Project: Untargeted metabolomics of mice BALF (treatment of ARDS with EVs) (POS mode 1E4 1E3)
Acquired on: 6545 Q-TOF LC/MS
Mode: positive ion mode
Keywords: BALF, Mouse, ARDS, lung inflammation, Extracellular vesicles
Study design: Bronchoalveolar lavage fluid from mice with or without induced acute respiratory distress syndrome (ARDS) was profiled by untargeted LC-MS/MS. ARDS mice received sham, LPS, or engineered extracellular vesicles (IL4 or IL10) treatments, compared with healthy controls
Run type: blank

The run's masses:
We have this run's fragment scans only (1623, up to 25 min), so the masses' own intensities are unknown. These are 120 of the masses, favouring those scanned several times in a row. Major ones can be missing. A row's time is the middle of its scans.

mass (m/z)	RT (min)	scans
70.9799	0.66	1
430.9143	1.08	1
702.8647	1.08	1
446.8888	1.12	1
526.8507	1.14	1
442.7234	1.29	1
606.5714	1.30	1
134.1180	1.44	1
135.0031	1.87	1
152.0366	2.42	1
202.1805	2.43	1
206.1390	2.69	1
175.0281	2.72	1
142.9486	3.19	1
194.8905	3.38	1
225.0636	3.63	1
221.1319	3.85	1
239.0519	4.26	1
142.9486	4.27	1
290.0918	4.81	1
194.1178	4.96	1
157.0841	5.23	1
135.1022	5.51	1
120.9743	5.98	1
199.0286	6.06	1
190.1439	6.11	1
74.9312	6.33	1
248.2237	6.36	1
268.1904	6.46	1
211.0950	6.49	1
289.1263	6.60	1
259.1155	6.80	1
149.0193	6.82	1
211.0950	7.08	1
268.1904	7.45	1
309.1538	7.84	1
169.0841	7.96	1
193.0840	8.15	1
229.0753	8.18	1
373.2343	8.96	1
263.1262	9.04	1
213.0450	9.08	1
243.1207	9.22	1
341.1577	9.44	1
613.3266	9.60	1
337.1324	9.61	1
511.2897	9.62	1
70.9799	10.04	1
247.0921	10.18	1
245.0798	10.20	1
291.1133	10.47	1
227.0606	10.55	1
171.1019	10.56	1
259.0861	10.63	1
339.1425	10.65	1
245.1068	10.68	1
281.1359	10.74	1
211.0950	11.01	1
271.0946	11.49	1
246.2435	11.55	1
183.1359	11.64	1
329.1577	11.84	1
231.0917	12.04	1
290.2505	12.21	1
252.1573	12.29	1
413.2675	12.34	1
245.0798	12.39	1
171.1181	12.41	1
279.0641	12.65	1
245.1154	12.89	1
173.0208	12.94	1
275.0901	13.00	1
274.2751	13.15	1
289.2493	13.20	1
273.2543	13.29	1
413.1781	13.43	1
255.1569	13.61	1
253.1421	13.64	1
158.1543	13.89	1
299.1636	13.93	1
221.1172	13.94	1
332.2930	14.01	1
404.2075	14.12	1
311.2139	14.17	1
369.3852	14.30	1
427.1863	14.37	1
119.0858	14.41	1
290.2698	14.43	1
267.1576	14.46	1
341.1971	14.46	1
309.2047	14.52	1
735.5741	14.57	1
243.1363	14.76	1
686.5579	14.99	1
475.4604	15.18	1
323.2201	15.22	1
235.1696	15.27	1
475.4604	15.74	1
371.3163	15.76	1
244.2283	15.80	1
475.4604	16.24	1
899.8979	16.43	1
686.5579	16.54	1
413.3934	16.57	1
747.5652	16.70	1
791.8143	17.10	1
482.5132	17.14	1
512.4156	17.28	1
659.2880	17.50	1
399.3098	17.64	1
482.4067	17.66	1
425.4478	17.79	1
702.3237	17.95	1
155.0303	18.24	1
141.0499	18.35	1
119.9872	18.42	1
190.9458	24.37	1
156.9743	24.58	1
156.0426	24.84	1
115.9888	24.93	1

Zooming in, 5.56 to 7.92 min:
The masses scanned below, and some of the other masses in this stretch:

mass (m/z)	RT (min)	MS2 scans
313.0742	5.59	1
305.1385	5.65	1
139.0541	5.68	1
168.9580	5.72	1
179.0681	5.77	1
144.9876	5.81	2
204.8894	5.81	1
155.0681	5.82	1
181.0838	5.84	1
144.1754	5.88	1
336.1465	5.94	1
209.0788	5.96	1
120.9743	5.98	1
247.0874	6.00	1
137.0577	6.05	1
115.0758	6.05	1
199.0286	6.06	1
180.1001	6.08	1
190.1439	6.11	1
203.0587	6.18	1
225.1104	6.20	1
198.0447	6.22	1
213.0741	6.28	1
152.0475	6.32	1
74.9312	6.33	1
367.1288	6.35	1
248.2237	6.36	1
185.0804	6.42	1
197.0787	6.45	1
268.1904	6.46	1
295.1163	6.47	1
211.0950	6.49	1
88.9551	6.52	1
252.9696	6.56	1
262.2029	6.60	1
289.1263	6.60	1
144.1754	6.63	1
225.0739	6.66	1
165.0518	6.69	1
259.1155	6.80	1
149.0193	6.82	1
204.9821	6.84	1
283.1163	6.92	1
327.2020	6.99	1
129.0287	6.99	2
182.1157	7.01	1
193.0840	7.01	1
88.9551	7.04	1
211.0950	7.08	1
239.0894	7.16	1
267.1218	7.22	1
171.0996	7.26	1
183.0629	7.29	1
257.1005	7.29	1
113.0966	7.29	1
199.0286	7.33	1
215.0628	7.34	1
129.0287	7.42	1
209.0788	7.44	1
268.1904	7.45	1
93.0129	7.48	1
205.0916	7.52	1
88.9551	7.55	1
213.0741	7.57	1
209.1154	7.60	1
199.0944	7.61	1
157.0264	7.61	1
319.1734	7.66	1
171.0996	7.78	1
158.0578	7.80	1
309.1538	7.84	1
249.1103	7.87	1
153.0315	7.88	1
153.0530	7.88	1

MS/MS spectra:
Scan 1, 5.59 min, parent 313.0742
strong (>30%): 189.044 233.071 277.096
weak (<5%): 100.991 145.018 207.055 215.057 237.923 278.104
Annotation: Neutral losses: HCl to 277.096. Formula candidates: C17H14ClN2O2+ 0.47. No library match.

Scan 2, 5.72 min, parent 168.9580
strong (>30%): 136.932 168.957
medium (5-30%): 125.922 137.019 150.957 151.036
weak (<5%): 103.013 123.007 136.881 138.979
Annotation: Reads as inorganic or metal-containing ion. A better scan would help confirm this.

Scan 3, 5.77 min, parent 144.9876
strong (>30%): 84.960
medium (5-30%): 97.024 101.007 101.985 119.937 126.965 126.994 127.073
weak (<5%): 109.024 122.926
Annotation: Reads as inorganic or metal-containing ion. A better scan would help confirm this.

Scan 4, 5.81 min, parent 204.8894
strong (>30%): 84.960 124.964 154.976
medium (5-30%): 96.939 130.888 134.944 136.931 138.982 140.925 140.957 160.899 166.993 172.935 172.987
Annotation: Reads as inorganic or metal-containing ion.

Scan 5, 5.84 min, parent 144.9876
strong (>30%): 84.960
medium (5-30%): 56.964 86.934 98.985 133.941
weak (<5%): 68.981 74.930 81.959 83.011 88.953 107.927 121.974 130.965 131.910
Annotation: Reads as inorganic or metal-containing ion.

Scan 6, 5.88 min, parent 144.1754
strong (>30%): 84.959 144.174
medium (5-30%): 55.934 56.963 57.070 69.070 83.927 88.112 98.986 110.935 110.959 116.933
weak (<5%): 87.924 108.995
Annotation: Best ion formula, uncertain: C9H22N+. Some main peaks are unassigned, so the spectrum may be mixed.

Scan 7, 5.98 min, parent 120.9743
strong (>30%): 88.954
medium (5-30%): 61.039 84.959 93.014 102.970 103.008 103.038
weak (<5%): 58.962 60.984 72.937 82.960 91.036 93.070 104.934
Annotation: Reads as inorganic or metal-containing ion.

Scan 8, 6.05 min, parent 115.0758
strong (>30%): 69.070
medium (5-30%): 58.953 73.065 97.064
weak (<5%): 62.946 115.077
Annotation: Ion C6H11O2+, likely [M+H]+ of C6H10O2; structure open. Class: Lactones.
Candidates for C6H10O2 [M+H]+, with the chance of each:
  Caprolactone, O=C1CCCCCO1, p=38%
  5-Hexanolide, CC1CCCC(=O)O1, p=7%
  Gamma-Caprolactone, CCC1CCC(=O)O1, p=5%
  something else, p=50%
Peak assignments:
  69.070 C5H9+
  73.065 C4H9O+
  97.064 C6H9O+

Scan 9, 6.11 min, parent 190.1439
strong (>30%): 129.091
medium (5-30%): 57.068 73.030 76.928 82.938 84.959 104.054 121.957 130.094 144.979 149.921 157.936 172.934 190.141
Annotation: Best ion formula, uncertain: C9H20NO3+.
Peak assignments:
  73.030 C3H5O2+
  129.091 C7H13O2+

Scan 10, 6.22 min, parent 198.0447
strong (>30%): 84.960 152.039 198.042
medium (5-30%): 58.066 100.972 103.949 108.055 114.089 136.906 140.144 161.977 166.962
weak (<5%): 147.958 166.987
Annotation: Neutral losses: CH2O2 to 152.039. No formula scored well. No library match.

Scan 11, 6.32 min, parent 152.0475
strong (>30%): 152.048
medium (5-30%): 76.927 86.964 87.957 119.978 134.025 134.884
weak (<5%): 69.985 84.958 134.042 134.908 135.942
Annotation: Best ion formula, uncertain: C6H11KNO+. This ion alone may not settle the call.

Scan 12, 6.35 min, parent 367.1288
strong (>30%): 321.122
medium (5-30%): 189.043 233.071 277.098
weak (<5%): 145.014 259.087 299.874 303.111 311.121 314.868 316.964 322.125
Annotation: Neutral losses: CH2O2 to 321.122. Formula candidates: C18H18F3N2O3+ 0.14. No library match.

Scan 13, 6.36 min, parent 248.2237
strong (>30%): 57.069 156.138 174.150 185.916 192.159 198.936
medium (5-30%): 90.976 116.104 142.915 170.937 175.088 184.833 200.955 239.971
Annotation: Best ion formula, uncertain: C13H30NO3+. Some main peaks are unassigned, so the spectrum may be mixed.

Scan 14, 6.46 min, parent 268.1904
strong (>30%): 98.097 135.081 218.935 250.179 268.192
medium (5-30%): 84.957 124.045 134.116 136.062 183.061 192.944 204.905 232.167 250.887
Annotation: Best ion formula, uncertain: C15H26NO3+. A better scan would help confirm this.

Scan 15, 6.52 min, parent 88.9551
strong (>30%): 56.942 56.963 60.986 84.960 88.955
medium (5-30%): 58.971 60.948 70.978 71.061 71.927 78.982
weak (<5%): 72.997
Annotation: Reads as inorganic or metal-containing ion.

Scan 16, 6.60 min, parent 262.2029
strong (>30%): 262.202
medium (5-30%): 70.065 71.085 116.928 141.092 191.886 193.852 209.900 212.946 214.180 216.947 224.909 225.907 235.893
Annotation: The ion is C13H28NO4+. A better scan would help confirm this.

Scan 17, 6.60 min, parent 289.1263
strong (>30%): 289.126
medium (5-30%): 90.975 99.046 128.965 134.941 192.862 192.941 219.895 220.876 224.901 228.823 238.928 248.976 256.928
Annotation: Best ion formula, uncertain: C11H22NaO7+. This ion alone may not settle the call.

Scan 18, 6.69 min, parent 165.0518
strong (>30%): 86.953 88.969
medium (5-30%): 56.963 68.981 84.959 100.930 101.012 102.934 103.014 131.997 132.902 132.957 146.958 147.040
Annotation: Neutral losses: H2O to 147.040. No formula scored well. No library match.

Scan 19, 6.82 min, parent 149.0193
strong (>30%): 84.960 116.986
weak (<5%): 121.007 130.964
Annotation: Reads as inorganic or metal-containing ion. A better scan would help confirm this.

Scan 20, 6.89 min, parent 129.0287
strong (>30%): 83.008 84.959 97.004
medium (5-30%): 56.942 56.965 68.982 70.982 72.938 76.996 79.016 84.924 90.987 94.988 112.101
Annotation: Reads as inorganic or metal-containing ion. A better scan would help confirm this.

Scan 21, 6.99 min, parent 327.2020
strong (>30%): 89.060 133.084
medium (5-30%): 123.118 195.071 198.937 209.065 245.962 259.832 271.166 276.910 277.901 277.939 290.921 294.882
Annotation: [M+H]+ of C14H30O8; best candidate, uncertain: heptaethylene glycol, OCCOCCOCCOCCOCCOCCOCCO.
Candidates for C14H30O8 [M+H]+, with the chance of each:
  heptaethylene glycol, OCCOCCOCCOCCOCCOCCOCCO, p=61%
  something else, p=39%
Peak assignments:
  89.060 C4H9O2+
  123.118 C9H15+

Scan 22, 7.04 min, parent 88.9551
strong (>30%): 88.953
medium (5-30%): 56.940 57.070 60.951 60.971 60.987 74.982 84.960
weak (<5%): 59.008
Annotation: Reads as inorganic or metal-containing ion.

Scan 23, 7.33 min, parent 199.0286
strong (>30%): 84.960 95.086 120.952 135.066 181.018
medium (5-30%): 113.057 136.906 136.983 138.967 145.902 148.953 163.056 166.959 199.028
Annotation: Neutral losses: H2O to 181.018. No formula scored well. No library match.

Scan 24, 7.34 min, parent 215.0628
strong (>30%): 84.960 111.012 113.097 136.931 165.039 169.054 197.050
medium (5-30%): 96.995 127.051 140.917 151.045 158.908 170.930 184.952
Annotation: Neutral losses: H2O to 197.050. No formula scored well. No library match.

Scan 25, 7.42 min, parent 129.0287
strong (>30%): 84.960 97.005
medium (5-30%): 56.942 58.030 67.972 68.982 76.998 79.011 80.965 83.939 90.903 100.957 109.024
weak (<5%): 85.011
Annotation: Reads as inorganic or metal-containing ion. A better scan would help confirm this.

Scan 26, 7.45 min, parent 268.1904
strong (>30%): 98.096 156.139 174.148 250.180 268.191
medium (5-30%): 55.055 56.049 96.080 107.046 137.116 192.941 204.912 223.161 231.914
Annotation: Ion C15H26NO3+, likely [M+H]+ of C15H25NO3; structure open.
Peak assignments:
  55.055 C4H7+
  56.049 C3H6N+
  96.080 C6H10N+
  98.096 C6H12N+
  156.139 C9H18NO+
  174.148 C9H20NO2+
  250.180 C15H24NO2+
  268.191 C15H26NO3+ (precursor)

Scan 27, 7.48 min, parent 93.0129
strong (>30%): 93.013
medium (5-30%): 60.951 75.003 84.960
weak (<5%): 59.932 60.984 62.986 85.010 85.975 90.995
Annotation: Reads as inorganic or metal-containing ion. A better scan would help confirm this.

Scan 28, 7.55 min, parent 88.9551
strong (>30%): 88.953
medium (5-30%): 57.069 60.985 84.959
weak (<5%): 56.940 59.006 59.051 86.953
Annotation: Reads as inorganic or metal-containing ion.

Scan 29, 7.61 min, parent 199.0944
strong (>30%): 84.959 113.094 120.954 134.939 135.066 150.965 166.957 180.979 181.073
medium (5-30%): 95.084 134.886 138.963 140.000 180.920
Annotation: Neutral losses: C3H2O3 to 113.094. No formula scored well. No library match.

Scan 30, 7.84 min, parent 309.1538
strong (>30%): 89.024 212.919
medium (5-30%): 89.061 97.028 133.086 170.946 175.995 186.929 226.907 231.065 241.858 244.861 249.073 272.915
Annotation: Best ion formula, uncertain: C13H25O8+. A better scan would help confirm this.

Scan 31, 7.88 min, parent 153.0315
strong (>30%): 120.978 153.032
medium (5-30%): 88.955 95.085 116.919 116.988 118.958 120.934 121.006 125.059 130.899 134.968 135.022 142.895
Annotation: Reads as inorganic or metal-containing ion.

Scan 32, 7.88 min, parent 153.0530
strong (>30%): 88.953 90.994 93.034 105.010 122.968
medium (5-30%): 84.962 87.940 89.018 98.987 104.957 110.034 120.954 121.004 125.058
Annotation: Neutral losses: CO to 125.058. No formula scored well. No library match.

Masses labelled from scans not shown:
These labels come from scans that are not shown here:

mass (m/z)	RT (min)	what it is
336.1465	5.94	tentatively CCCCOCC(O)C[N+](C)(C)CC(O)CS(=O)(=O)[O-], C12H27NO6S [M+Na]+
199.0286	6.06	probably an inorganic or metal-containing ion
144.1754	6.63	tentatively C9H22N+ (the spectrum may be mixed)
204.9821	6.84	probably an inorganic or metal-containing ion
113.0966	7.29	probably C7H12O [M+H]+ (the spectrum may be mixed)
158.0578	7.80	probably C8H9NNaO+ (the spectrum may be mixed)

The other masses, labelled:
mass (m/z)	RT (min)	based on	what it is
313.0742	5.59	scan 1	unassigned
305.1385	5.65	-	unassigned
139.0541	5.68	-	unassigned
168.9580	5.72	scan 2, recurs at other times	probably an inorganic or metal-containing ion (perhaps background, or a peak's tail)
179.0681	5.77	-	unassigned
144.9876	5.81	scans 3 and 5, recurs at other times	probably an inorganic or metal-containing ion (perhaps background, or a peak's tail)
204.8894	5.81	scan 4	probably an inorganic or metal-containing ion
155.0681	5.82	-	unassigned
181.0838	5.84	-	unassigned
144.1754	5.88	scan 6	tentatively C9H22N+ (the spectrum may be mixed)
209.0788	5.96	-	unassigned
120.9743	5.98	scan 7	probably an inorganic or metal-containing ion
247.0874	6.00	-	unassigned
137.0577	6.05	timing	probably [M+Na]+ of the molecule that gives 115.0758 (C6H10O2)
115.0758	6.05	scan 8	probably C6H10O2 [M+H]+
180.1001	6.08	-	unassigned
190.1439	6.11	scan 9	tentatively C9H20NO3+
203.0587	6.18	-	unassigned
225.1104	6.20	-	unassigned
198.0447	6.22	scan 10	unassigned
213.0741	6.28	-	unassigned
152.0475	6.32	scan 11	tentatively C6H11KNO+
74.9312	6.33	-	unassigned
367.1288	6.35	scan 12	unassigned
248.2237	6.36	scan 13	tentatively C13H30NO3+ (the spectrum may be mixed)
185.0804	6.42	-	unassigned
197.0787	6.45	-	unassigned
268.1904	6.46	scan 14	tentatively C15H26NO3+
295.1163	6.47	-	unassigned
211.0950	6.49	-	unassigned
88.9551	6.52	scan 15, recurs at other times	probably an inorganic or metal-containing ion (perhaps background, or a peak's tail)
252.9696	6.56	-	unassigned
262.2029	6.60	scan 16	probably C13H28NO4+
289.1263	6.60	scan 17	tentatively C11H22NaO7+
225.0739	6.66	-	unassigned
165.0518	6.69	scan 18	unassigned
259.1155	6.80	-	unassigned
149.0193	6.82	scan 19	probably an inorganic or metal-containing ion
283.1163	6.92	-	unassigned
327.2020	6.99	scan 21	tentatively heptaethylene glycol, C14H30O8 [M+H]+, usually a lab contaminant
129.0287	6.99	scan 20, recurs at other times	probably an inorganic or metal-containing ion (perhaps background, or a peak's tail)
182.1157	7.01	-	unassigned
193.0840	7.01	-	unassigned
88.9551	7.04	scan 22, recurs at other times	probably an inorganic or metal-containing ion (perhaps background, or a peak's tail)
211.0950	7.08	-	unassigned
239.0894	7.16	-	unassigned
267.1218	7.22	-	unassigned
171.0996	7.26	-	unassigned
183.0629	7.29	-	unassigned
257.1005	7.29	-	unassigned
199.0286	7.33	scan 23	unassigned
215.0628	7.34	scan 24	unassigned
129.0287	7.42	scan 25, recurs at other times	probably an inorganic or metal-containing ion (perhaps background, or a peak's tail)
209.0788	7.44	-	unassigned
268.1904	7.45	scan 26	probably C15H25NO3 [M+H]+
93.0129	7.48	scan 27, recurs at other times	probably an inorganic or metal-containing ion (perhaps background, or a peak's tail)
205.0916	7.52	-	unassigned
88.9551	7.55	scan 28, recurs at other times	probably an inorganic or metal-containing ion (perhaps background, or a peak's tail)
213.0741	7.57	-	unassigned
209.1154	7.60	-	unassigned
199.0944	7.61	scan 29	unassigned
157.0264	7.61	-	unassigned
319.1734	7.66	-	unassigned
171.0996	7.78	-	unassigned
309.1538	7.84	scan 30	tentatively C13H25O8+
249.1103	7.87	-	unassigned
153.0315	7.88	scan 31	probably an inorganic or metal-containing ion
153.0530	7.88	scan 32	unassigned

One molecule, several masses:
- At 6.05 min, 2 masses probably come from one molecule, C6H10O2: 115.0758 [M+H]+ and 137.0577 [M+Na]+.